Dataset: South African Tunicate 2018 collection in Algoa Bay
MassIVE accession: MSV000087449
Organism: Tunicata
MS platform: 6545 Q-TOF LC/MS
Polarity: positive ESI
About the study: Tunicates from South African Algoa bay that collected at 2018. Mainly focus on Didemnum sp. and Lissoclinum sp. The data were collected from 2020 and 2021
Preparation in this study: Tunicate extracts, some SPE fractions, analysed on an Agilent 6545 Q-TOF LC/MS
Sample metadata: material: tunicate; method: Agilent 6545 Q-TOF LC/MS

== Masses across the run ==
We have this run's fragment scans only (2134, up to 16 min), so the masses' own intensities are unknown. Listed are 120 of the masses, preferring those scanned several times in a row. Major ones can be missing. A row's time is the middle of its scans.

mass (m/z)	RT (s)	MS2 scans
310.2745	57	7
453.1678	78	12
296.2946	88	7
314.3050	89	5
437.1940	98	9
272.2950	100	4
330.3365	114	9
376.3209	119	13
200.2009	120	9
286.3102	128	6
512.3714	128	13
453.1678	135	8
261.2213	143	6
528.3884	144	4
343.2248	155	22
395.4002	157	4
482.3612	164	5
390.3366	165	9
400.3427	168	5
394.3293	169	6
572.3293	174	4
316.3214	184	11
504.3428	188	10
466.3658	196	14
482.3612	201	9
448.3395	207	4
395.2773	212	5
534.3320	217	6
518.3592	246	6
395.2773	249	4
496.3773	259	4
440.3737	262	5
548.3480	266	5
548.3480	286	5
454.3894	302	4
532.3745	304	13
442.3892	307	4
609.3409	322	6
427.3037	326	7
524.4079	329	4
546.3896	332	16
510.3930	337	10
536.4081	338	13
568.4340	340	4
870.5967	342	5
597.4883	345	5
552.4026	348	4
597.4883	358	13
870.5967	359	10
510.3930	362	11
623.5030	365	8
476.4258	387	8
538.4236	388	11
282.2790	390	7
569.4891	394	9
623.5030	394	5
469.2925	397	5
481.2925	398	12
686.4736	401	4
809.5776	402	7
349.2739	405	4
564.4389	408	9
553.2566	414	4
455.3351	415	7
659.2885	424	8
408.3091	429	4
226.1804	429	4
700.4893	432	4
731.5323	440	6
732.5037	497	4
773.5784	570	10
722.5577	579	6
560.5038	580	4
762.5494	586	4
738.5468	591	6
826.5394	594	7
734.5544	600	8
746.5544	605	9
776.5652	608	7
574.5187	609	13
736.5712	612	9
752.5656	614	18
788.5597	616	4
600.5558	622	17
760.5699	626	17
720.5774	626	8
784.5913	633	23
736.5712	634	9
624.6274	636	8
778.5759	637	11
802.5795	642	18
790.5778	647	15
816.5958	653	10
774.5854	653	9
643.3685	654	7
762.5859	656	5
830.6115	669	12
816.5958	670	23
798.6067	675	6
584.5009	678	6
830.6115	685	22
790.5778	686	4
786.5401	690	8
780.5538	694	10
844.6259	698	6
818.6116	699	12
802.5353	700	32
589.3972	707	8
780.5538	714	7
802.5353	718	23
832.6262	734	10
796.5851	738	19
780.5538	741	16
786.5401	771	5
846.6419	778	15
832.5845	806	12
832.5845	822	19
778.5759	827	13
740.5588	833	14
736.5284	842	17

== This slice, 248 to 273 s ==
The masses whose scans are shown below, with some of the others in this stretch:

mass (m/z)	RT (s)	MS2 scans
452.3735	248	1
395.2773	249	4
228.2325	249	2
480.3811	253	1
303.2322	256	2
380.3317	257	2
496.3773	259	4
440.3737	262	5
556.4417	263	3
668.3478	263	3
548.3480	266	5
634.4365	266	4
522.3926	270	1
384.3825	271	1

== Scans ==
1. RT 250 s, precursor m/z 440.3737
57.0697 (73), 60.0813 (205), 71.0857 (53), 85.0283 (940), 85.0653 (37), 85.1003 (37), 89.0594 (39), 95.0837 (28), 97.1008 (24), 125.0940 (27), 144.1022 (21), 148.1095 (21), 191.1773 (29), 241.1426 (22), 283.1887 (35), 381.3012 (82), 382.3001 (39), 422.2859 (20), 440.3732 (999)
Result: Assigned ions: 381.3012 C23H41O4+, 85.0283 C4H5O2+, 60.0813 C3H10N+. acylcarnitine; CAR 19:1; C26H49NO4; [M+H]+.

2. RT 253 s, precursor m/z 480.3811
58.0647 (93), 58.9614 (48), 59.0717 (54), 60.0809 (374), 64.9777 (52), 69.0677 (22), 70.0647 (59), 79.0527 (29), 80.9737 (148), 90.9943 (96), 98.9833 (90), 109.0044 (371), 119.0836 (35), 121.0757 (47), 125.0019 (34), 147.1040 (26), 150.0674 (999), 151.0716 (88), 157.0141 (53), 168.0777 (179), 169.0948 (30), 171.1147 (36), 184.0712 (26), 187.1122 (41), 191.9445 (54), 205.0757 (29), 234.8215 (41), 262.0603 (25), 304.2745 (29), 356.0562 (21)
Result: Assigned ions: 109.0044 C2H6O3P+, 60.0809 C3H10N+. Tentative composition C25H55NO5P+.

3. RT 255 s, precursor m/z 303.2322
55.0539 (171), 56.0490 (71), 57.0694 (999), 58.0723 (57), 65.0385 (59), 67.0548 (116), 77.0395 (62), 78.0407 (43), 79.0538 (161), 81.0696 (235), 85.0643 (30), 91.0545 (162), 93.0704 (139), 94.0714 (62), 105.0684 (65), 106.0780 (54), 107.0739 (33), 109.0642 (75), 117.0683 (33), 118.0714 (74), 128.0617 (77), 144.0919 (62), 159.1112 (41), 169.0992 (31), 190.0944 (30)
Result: The ion is C20H31O2+.

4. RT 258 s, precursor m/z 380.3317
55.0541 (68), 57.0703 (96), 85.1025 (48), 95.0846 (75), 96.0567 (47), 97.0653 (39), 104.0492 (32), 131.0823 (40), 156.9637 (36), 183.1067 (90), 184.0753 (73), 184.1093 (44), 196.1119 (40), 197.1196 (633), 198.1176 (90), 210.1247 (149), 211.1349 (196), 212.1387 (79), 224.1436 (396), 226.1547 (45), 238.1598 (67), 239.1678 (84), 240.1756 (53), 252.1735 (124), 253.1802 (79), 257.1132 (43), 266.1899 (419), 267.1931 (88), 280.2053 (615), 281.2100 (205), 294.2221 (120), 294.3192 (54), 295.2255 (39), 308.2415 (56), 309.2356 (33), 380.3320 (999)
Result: Peaks explained: 280.2053 C20H26N+, 266.1899 C19H24N+, 252.1735 C18H22N+, 224.1436 C16H18N+. Tentative composition C27H42N+.

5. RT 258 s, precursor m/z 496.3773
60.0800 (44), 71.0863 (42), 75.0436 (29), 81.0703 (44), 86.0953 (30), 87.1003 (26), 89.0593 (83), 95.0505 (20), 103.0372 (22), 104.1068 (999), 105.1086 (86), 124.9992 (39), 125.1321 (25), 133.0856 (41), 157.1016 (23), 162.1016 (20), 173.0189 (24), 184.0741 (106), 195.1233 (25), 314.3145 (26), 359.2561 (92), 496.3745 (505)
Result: Assigned product ions: 104.1068 C5H14NO+, 60.0800 C3H10N+. Probably LPC O-17:0, C25H54NO6P, as [M+H]+.

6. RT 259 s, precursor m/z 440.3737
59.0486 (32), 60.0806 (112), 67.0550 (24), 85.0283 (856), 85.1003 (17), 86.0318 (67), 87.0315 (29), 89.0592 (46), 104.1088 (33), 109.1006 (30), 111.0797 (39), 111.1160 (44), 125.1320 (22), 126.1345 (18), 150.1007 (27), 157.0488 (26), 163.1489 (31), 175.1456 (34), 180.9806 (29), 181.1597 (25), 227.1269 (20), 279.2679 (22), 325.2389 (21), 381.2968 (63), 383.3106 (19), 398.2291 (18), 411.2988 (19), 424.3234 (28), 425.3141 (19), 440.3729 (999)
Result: Peaks explained: 85.0283 C4H5O2+, 60.0806 C3H10N+. Lipid: CAR 19:1 (C26H49NO4, [M+H]+).

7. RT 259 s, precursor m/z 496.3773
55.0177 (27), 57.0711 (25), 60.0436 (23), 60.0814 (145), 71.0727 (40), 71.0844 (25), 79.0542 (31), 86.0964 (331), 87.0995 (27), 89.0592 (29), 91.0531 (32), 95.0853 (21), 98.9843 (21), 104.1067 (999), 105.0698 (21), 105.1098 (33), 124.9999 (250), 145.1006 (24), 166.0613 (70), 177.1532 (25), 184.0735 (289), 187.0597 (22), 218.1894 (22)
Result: Assigned product ions: 124.9999 C2H6O4P+, 104.1067 C5H14NO+, 86.0964 C5H12N+, 60.0814 C3H10N+. A weak lead: LPC O-17:0, C25H54NO6P, [M+H]+.

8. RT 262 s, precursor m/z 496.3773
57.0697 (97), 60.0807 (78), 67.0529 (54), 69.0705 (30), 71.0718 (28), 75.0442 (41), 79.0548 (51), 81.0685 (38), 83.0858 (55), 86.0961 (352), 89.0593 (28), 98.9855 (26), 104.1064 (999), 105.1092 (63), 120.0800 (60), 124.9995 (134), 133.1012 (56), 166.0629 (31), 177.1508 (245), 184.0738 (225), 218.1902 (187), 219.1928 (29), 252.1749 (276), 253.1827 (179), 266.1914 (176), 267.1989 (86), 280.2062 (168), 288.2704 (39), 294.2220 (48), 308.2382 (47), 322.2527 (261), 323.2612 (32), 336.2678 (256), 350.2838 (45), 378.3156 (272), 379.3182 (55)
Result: Assigned product ions: 336.2678 C17H39NO3P+, 104.1064 C5H14NO+, 86.0961 C5H12N+. Probably LPC O-17:0, C25H54NO6P, as [M+H]+.

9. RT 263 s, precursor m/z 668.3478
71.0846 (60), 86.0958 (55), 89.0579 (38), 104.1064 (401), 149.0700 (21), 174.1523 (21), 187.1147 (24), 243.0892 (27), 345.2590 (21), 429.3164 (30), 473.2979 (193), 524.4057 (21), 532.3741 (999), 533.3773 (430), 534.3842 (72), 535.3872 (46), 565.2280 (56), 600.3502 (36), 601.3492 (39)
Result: Fragments with one fitting formula: 104.1064 C5H14NO+, 86.0958 C5H12N+, 71.0846 C5H11+. Often a marker: 104.1064 (choline); isomers are possible.

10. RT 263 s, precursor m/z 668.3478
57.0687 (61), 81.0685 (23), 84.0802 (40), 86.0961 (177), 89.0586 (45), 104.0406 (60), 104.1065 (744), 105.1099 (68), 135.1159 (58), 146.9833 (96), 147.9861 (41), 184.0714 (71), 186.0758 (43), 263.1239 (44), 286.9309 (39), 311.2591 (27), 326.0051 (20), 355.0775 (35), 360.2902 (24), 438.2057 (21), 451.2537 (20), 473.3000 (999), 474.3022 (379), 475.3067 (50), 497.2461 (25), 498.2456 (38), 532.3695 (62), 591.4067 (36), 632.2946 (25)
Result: Fragments with one fitting formula: 135.1159 C10H15+, 104.1065 C5H14NO+, 86.0961 C5H12N+. Often a marker: 104.1065 (choline); isomers are possible.

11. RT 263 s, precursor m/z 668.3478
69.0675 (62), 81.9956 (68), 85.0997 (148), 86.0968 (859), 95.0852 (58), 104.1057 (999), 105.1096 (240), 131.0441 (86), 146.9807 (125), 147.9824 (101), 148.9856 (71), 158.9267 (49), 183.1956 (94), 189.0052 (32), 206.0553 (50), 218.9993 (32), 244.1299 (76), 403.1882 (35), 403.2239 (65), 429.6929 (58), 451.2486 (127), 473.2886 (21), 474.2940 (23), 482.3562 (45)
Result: Fragments with one fitting formula: 95.0852 C7H11+, 86.0968 C5H12N+. Often a marker: 86.0968 (leucine or isoleucine immonium); isomers are possible.

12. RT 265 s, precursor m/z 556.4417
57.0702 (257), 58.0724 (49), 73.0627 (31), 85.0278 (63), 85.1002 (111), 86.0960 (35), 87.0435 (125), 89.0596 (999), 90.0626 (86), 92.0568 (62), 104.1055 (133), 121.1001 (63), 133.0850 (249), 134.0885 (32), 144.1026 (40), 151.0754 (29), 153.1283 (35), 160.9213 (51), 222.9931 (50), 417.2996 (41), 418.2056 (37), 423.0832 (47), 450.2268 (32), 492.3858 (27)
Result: Likely formula C28H58O9 ([M+NH4]+, ion C28H62NO9+). A better scan would help confirm this.
Candidates for C28H58O9 [M+NH4]+, with the chance of each: Octaethylene glycol monododecyl ether, CCCCCCCCCCCCOCCOCCOCCOCCOCCOCCOCCOCCO: 45%; CCCCCCOCCOCCOCCOCCOCCOCCOCCOCCOCCCCCC: 3%; something else: 52%

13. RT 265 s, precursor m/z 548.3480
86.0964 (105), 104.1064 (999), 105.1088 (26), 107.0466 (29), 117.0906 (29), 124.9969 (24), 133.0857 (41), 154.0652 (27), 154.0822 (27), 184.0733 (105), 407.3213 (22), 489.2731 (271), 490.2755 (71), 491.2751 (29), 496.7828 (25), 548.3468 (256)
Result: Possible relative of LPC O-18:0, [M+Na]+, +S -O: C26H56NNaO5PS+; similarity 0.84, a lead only. Losses from the precursor: C3H9N to 489.2731. Fragments with one fitting formula: 104.1064 C5H14NO+, 86.0964 C5H12N+. Often a marker: 104.1064 (choline); isomers are possible.

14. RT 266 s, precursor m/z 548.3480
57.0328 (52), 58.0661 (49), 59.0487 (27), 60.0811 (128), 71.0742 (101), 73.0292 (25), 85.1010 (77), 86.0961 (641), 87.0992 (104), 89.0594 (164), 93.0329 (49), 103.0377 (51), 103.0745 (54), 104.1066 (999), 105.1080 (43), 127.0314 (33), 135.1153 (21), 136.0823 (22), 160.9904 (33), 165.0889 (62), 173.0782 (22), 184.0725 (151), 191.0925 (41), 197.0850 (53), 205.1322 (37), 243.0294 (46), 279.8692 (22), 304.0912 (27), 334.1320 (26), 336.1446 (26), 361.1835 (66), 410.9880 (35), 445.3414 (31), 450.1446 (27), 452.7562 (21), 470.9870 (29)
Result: A weak lead: PC O-18:0, C26H56NO6P, [M+K]+. Another ion of the same compound would help confirm this.

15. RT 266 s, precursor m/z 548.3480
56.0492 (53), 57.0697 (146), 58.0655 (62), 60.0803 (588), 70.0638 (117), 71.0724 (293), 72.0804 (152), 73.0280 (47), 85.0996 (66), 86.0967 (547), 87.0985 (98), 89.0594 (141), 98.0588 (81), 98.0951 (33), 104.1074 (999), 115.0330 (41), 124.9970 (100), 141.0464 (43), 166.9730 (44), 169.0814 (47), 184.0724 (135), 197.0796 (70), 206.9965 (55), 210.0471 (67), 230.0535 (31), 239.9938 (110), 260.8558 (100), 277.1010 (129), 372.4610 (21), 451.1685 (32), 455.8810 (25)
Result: A weak lead: PC O-18:0, C26H56NO6P, [M+K]+. Another ion of the same compound would help confirm this.

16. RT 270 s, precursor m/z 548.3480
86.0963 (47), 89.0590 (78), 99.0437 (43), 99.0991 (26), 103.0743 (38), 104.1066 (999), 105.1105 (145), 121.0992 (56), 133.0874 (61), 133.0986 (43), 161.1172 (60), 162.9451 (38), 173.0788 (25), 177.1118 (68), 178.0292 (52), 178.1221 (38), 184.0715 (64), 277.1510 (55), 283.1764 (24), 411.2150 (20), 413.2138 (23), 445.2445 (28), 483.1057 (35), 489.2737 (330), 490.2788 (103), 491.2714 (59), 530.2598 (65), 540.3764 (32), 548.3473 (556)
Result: Tentative composition C26H56KNO6P+. Another ion of the same compound would help confirm this.

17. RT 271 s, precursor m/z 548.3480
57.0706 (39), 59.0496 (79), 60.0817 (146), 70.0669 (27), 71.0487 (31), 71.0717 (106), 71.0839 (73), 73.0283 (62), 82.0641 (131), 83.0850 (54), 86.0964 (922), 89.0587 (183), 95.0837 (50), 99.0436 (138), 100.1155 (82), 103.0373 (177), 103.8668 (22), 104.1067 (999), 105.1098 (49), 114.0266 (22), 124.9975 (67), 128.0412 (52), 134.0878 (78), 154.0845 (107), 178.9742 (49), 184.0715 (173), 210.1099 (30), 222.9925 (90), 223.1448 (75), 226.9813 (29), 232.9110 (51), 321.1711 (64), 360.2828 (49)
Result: Tentative composition C26H56KNO6P+. Another ion of the same compound would help confirm this.

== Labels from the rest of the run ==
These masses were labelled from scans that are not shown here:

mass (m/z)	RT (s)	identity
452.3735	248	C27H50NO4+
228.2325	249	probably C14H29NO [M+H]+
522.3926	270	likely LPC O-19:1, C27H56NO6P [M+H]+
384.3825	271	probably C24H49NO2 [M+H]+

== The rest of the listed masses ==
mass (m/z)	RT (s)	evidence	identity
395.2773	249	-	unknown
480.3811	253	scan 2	tentatively C25H55NO5P+
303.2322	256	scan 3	C20H31O2+
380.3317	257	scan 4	tentatively C27H42N+
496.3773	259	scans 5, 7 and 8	likely LPC O-17:0, C25H54NO6P [M+H]+
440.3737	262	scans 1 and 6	CAR 19:1, C26H49NO4 [M+H]+
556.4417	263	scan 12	probably C28H58O9 [M+NH4]+
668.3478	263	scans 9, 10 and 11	unknown
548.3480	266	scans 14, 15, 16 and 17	tentatively PC O-18:0, C26H56NO6P [M+K]+
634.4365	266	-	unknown